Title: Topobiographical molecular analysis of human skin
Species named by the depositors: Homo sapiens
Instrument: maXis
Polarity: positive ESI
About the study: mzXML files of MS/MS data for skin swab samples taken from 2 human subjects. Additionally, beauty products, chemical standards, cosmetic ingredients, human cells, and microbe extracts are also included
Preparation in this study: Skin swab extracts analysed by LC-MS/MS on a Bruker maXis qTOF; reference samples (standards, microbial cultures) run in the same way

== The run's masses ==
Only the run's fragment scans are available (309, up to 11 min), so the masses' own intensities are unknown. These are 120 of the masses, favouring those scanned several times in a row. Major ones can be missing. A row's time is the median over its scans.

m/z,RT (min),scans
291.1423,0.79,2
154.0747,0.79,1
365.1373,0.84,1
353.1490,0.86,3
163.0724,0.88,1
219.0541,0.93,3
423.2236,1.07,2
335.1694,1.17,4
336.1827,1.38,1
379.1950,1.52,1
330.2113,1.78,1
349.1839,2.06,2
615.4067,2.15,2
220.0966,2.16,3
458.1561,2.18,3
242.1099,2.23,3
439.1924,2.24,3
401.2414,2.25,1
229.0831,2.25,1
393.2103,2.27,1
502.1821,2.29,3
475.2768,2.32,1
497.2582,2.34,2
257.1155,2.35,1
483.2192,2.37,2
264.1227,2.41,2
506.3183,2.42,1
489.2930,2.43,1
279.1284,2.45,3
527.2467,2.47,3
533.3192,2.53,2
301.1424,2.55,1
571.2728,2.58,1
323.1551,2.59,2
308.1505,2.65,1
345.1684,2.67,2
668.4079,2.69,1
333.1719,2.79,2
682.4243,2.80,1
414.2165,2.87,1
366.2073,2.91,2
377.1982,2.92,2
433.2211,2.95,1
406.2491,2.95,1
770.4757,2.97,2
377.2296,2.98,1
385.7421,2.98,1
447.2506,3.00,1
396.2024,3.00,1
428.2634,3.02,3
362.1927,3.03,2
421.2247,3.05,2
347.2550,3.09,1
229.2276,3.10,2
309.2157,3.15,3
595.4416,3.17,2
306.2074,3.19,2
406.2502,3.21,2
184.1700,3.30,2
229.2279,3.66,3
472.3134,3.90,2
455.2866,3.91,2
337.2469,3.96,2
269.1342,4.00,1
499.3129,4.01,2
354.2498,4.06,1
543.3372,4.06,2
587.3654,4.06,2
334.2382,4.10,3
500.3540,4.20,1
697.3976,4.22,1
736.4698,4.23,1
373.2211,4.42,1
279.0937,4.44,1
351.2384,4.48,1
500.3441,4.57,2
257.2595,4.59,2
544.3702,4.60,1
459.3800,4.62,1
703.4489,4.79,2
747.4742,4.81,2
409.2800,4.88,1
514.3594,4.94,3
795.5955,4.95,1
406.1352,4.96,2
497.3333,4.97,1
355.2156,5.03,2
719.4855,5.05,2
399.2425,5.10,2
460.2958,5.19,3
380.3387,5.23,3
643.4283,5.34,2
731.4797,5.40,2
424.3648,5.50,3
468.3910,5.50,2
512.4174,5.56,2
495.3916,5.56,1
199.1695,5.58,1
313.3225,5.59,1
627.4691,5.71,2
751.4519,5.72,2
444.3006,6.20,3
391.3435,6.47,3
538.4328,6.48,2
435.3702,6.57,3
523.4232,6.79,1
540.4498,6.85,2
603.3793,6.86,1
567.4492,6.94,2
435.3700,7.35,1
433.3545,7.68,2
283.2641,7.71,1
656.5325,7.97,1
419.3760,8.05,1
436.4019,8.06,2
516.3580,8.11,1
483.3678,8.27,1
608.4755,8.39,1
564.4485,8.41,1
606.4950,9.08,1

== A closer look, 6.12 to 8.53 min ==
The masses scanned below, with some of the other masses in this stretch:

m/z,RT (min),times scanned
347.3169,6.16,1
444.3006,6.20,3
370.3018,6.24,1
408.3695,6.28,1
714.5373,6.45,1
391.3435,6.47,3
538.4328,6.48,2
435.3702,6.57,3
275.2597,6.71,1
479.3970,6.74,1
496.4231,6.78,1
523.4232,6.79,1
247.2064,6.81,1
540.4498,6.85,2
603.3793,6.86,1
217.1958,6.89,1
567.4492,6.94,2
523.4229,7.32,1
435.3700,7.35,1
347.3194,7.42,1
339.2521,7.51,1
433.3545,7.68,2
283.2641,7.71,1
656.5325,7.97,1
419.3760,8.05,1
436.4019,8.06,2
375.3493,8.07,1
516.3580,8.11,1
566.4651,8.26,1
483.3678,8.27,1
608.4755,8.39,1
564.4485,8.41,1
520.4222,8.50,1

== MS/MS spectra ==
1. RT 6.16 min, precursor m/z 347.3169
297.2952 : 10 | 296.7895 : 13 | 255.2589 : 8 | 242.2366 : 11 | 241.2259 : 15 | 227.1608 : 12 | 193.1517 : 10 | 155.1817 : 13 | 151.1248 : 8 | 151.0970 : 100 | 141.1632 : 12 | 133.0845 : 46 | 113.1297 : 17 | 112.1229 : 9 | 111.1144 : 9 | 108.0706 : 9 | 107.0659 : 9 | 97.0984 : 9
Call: Assigned ions: 151.0970 C6H15O4+, 141.1632 C10H21+. Ion C20H43O4+, likely [M+H]+ of C20H42O4; structure open. Confidence 0.75.
Structure candidates for C20H42O4 [M+H]+, most likely first:
2-[2-(2-tetradecoxyethoxy)ethoxy]ethanol, CCCCCCCCCCCCCCOCCOCCOCCO, p=43%
2-[2-(2-tetradecan-7-yloxyethoxy)ethoxy]ethanol, CCCCCCCC(CCCCCC)OCCOCCOCCO, p=4%
2-[2-(2-tetradecan-5-yloxyethoxy)ethoxy]ethanol, CCCCCCCCCC(CCCC)OCCOCCOCCO, p=3%
something else, p=50%

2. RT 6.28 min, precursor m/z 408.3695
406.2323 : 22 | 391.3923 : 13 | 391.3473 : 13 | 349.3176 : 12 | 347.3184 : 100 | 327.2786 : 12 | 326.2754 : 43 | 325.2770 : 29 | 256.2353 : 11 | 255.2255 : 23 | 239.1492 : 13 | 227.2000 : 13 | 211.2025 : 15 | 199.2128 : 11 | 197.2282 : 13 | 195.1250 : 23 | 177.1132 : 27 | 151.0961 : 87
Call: Ion formula probably C22H50NO5+.

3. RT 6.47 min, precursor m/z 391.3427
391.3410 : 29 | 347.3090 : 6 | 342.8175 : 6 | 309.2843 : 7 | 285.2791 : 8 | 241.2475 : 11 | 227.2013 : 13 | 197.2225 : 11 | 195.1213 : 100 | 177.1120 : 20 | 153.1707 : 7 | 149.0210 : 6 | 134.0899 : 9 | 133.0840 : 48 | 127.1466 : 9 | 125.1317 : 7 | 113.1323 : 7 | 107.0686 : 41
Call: Ion C22H47O5+, likely [M+H]+ of C22H46O5; structure open. Confidence 0.80.
Structure candidates for C22H46O5 [M+H]+, most likely first:
2-[2-[2-(2-tetradecoxyethoxy)ethoxy]ethoxy]ethanol, CCCCCCCCCCCCCCOCCOCCOCCOCCO, p=38%
2-[2-[2-(2-tetradecan-6-yloxyethoxy)ethoxy]ethoxy]ethanol, CCCCCCCCC(CCCCC)OCCOCCOCCOCCO, p=7%
2-[2-[2-(2-tetradecan-7-yloxyethoxy)ethoxy]ethoxy]ethanol, CCCCCCCC(CCCCCC)OCCOCCOCCOCCO, p=6%
2-[2-[2-(2-tetradecan-4-yloxyethoxy)ethoxy]ethoxy]ethanol, CCCCCCCCCCC(CCC)OCCOCCOCCOCCO, p=4%
something else, p=45%

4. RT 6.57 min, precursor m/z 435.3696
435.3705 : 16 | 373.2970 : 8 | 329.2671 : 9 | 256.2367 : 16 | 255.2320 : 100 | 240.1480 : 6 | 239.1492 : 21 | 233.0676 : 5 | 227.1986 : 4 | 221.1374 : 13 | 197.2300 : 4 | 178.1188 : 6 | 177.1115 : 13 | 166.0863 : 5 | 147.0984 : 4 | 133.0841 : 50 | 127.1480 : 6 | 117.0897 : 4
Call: Ion formula probably C24H51O6+. This scan alone may not settle the call.

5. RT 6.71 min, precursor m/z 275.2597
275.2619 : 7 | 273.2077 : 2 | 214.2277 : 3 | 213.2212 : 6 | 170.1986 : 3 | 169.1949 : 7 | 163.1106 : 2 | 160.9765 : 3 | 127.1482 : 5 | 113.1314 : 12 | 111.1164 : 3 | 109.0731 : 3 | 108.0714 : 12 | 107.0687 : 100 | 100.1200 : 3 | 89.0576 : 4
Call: [M+H]+ of C16H34O3; probably 2-(2-dodecoxyethoxy)ethanol, CCCCCCCCCCCCOCCOCCO or a near isomer. Confidence 0.77.

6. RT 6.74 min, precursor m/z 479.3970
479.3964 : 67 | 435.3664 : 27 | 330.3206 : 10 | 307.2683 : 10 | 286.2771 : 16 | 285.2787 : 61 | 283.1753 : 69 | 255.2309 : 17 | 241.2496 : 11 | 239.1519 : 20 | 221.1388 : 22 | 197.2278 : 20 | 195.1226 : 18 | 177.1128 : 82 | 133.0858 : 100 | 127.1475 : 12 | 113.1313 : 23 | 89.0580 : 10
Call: Tentatively 3,6,9,12,15,18-Hexaoxadotriacontan-1-ol, CCCCCCCCCCCCCCOCCOCCOCCOCCOCCOCCO or a related isomer (C26H54O7, [M+H]+). Confidence 0.50. Likely class: Organooxygen compounds.
Structure candidates for C26H54O7 [M+H]+, most likely first:
3,6,9,12,15,18-Hexaoxadotriacontan-1-ol, CCCCCCCCCCCCCCOCCOCCOCCOCCOCCOCCO, p=28%
something else, p=72%

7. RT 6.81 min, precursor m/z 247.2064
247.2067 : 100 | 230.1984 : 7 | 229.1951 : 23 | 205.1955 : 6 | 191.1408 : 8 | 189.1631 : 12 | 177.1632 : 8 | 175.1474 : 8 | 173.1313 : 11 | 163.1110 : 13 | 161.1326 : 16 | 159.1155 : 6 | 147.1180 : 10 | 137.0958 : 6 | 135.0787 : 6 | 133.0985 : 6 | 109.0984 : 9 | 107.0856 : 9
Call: The ion is C17H27O+. Confidence 0.99.
Structure candidates for C17H26O [M+H]+, most likely first:
CC(=O)CC1=CCC23CC1C(C)(C)C2CCC3C, p=5%
C=C1CCC23CC1C(C)(C)C2C(C(C)=O)CC3C, p=4%
CC(=O)C=C1C2CCC3C2C(C)(C)CCCC13C, p=4%
Acetylcedrene, CC(=O)C1=C(C)C2CC3(C1)C(C)CCC3C2(C)C, p=3%
something else, p=84%

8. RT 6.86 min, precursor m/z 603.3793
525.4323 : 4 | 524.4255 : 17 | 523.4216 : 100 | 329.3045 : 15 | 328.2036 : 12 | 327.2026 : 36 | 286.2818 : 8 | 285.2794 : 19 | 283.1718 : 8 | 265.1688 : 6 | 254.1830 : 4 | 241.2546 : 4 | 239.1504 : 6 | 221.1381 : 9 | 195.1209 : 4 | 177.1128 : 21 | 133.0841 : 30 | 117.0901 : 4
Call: Ion C28H59O11S+, likely [M+H]+ of C28H58O11S; structure open. Confidence 0.93.
Structure candidates for C28H58O11S [M+H]+, most likely first:
CCCCCCCCCCCCCCOCCOCCOCCOCCOCCOCCOCCOS(=O)(=O)O, p=52%
something else, p=48%

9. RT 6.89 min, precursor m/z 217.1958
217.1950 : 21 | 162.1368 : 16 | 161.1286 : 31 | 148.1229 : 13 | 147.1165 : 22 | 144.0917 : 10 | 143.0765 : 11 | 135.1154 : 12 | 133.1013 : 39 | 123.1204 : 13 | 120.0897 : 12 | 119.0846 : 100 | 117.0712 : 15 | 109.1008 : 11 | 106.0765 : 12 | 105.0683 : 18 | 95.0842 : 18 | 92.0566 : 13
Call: Assigned product ions: 147.1165 C11H15+, 133.1013 C10H13+, 119.0846 C9H11+, 95.0842 C7H11+. Ion formula probably C16H25+. Confidence 0.81.

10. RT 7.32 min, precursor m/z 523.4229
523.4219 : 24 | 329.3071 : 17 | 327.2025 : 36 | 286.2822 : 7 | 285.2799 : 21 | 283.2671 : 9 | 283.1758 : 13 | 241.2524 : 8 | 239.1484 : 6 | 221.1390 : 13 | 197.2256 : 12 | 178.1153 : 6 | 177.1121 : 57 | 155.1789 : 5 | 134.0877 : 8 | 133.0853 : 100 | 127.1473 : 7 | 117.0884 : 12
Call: Ion C28H59O8+, likely [M+H]+ of C28H58O8; structure open. Confidence 0.93.
Structure candidates for C28H58O8 [M+H]+, most likely first:
CCCCCCCCCCCCCCOCCOCCOCCOCCOCCOCCOCCO, p=45%
something else, p=55%

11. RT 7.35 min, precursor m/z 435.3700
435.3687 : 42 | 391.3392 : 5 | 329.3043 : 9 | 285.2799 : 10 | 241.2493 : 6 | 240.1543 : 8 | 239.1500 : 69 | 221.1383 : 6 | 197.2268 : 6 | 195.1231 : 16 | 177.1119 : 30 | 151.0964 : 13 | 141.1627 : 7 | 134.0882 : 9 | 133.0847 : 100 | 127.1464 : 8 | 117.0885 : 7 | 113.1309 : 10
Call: Ion C24H51O6+, likely [M+H]+ of C24H50O6; structure open. Confidence 0.93.
Structure candidates for C24H50O6 [M+H]+, most likely first:
CCCCCCCCCCCCCCOCCOCCOCCOCCOCCO, p=53%
something else, p=47%

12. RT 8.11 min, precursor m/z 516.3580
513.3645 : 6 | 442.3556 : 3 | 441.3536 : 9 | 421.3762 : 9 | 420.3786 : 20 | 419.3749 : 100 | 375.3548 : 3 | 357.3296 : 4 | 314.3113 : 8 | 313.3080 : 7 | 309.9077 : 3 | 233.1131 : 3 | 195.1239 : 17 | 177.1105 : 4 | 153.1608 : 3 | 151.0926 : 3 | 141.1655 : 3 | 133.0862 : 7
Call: Peaks explained: 419.3749 C24H51O5+, 313.3080 C20H41O2+, 133.0862 C6H13O3+. Tentatively CCCCCCCCCCCCCCCCOCCOCCOCCOCCOS(=O)(=O)O or a related isomer (C24H50O8S, [M+NH4]+). Confidence 0.51.
Structure candidates for C24H50O8S [M+NH4]+, most likely first:
CCCCCCCCCCCCCCCCOCCOCCOCCOCCOS(=O)(=O)O, p=36%
something else, p=64%

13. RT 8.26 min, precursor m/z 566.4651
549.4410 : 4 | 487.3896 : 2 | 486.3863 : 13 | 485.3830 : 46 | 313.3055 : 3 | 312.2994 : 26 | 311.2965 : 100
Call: The ion is C30H64NO8+.

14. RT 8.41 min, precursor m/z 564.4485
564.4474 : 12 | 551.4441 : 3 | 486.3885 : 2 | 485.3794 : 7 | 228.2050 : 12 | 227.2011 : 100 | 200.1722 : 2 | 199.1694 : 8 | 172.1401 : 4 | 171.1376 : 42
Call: [M+NH4]+ of C30H58O8; probably CCCCCCCCCCCC(=O)OCCOCCOCCOCCOCCOC(=O)CCCCCCC or a near isomer. Confidence 0.71.

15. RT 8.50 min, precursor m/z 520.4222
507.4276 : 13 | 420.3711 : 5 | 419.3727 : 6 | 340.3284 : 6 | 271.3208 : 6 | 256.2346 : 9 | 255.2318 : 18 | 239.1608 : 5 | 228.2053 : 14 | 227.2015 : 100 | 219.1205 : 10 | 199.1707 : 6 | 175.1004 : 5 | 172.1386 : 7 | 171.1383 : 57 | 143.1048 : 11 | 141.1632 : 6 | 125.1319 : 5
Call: Ion formula probably C28H58NO7+. Confidence 0.61.

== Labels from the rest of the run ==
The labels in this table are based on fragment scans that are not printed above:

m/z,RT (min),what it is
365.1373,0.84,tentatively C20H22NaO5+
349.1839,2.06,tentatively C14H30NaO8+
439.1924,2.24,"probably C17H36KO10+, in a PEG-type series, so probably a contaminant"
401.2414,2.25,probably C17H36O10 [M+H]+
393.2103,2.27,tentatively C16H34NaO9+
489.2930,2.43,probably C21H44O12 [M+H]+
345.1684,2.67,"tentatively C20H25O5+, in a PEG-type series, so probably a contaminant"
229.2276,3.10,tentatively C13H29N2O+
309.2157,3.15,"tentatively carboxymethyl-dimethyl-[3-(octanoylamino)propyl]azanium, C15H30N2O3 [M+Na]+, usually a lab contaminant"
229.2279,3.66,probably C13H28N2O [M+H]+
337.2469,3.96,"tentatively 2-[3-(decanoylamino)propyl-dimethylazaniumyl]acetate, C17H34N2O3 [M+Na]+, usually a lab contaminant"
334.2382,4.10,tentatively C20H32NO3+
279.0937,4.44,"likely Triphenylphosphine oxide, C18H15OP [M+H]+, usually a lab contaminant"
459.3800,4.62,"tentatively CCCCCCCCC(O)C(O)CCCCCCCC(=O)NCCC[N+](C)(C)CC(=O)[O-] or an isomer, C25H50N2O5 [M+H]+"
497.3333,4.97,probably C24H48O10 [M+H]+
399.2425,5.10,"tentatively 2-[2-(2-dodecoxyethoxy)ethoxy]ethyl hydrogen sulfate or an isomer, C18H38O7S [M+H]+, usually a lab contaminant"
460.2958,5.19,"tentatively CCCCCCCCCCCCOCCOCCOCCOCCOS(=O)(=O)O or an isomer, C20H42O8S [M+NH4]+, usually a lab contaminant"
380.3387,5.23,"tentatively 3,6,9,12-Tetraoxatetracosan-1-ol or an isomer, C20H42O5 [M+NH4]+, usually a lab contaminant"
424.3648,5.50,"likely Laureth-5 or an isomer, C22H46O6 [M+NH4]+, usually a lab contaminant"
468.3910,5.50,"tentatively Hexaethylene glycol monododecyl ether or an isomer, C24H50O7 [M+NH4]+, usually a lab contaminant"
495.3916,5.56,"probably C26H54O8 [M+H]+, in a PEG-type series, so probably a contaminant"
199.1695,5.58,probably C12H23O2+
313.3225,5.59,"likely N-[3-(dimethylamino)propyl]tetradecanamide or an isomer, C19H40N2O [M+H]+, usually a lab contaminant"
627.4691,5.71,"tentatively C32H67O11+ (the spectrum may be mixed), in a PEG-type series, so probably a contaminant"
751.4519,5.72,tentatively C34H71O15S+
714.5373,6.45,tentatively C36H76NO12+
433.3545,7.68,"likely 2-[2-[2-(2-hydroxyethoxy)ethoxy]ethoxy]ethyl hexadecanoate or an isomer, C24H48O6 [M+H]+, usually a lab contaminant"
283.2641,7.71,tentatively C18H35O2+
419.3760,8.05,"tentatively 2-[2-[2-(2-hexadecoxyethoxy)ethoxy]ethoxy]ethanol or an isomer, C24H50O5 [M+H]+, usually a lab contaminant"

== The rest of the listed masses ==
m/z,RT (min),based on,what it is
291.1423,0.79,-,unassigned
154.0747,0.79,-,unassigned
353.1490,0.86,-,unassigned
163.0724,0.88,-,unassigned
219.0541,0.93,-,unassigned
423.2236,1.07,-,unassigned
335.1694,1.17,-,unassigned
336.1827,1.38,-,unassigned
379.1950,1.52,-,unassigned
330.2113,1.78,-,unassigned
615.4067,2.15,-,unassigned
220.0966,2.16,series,"likely a PEG-type polymer or detergent, in a series 44.026 Da apart in neutral mass"
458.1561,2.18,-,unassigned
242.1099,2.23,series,"likely a PEG-type polymer or detergent, in a series 44.026 Da apart in neutral mass"
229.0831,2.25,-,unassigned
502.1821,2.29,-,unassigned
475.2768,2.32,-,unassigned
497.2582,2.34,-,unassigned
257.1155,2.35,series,"likely a PEG-type polymer or detergent, in a series 44.026 Da apart in neutral mass"
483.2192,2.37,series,"likely a PEG-type polymer or detergent, in a series 44.026 Da apart in neutral mass"
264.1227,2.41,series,"likely a PEG-type polymer or detergent, in a series 44.026 Da apart in neutral mass"
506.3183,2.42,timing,probably [M+NH4]+ of the molecule that gives 489.2930 (C21H44O12)
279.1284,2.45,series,"likely a PEG-type polymer or detergent, in a series 44.026 Da apart in neutral mass"
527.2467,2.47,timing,probably [M+K]+ of the molecule that gives 489.2930 (C21H44O12)
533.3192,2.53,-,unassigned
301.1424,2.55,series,"likely a PEG-type polymer or detergent, in a series 44.026 Da apart in neutral mass"
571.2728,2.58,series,"likely a PEG-type polymer or detergent, in a series 44.026 Da apart in neutral mass"
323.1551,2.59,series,"likely a PEG-type polymer or detergent, in a series 44.026 Da apart in neutral mass"
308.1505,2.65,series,"likely a PEG-type polymer or detergent, in a series 44.026 Da apart in neutral mass"
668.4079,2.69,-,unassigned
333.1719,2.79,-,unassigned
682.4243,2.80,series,"likely a PEG-type polymer or detergent, in a series 44.026 Da apart in neutral mass"
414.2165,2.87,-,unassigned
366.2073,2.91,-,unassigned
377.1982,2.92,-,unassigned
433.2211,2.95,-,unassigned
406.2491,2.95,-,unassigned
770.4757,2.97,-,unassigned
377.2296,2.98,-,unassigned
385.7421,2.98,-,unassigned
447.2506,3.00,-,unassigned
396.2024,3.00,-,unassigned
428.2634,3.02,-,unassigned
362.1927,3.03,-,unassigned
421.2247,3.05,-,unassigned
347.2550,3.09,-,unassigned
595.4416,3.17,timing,"probably [2M+Na]+ of the molecule that gives 309.2157 (C15H30N2O3), usually a lab contaminant"
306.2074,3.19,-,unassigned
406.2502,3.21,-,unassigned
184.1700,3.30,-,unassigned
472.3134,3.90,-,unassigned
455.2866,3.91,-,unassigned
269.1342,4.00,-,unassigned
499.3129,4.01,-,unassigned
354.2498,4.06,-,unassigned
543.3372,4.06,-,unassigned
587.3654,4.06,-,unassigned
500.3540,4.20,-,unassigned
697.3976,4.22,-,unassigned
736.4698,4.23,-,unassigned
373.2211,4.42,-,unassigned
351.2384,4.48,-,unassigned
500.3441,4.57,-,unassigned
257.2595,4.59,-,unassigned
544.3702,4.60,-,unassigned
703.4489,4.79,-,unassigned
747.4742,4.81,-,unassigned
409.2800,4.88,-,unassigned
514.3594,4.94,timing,probably [M+NH4]+ of the molecule that gives 497.3333 (C24H48O10)
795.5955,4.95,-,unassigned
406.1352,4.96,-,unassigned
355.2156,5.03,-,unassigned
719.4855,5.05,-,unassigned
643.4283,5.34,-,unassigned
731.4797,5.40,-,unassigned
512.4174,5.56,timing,"probably [M+NH4]+ of the molecule that gives 495.3916 (C26H54O8), in a PEG-type series, so probably a contaminant"
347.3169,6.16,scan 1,"probably C20H42O4 [M+H]+, in a PEG-type series, so probably a contaminant"
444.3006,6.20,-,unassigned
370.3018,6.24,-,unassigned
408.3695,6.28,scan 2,tentatively C22H50NO5+
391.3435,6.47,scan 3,"probably C22H46O5 [M+H]+, in a PEG-type series, so probably a contaminant"
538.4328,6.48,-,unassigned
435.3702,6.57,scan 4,"tentatively C24H51O6+, in a PEG-type series, so probably a contaminant"
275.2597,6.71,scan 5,"likely 2-(2-dodecoxyethoxy)ethanol or an isomer, C16H34O3 [M+H]+, usually a lab contaminant"
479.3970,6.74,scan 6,"tentatively 3,6,9,12,15,18-Hexaoxadotriacontan-1-ol or an isomer, C26H54O7 [M+H]+, usually a lab contaminant"
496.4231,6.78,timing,"probably [M+NH4]+ of the molecule that gives 479.3970 (tentatively 3,6,9,12,15,18-Hexaoxadotriacontan-1-ol or an isomer), usually a lab contaminant"
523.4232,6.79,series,"likely a PEG-type polymer or detergent, in a series 44.026 Da apart in neutral mass"
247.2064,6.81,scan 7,C17H27O+
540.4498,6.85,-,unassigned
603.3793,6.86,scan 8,probably C28H58O11S [M+H]+
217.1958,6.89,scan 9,tentatively C16H25+
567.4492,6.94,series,"likely a PEG-type polymer or detergent, in a series 44.026 Da apart in neutral mass"
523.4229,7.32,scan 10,probably C28H58O8 [M+H]+
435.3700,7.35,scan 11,probably C24H50O6 [M+H]+
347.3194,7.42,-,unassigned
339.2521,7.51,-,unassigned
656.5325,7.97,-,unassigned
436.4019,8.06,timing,"probably [M+NH4]+ of the molecule that gives 419.3760 (C24H50O5), usually a lab contaminant"
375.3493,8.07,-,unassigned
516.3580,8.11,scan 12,"tentatively CCCCCCCCCCCCCCCCOCCOCCOCCOCCOS(=O)(=O)O or an isomer, C24H50O8S [M+NH4]+, usually a lab contaminant"
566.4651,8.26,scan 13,probably C30H64NO8+
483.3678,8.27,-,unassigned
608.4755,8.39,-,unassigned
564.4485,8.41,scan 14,"likely CCCCCCCCCCCC(=O)OCCOCCOCCOCCOCCOC(=O)CCCCCCC or an isomer, C30H58O8 [M+NH4]+, usually a lab contaminant"
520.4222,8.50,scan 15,tentatively C28H58NO7+
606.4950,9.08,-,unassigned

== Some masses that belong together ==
- At 2.43 min, 3 masses probably come from one molecule, C21H44O12: 489.2930 [M+H]+, 506.3183 [M+NH4]+ and 527.2467 [M+K]+.
- At 3.15 min, 2 masses probably come from one molecule, tentatively carboxymethyl-dimethyl-[3-(octanoylamino)propyl]azanium (C15H30N2O3), usually a lab contaminant: 309.2157 [M+Na]+ and 595.4416 [2M+Na]+.
- At 4.97 min, 2 masses probably come from one molecule, C24H48O10: 497.3333 [M+H]+ and 514.3594 [M+NH4]+.
- At 5.56 min, 2 masses probably come from one molecule, C26H54O8, in a PEG-type series, so probably a contaminant: 495.3916 [M+H]+ and 512.4174 [M+NH4]+.
- At 6.74 min, 2 masses probably come from one molecule, tentatively 3,6,9,12,15,18-Hexaoxadotriacontan-1-ol or an isomer (C26H54O7), usually a lab contaminant: 479.3970 [M+H]+ and 496.4231 [M+NH4]+.
- At 8.05 min, 2 masses probably come from one molecule, tentatively 2-[2-[2-(2-hexadecoxyethoxy)ethoxy]ethoxy]ethanol or an isomer (C24H50O5), usually a lab contaminant: 419.3760 [M+H]+ and 436.4019 [M+NH4]+.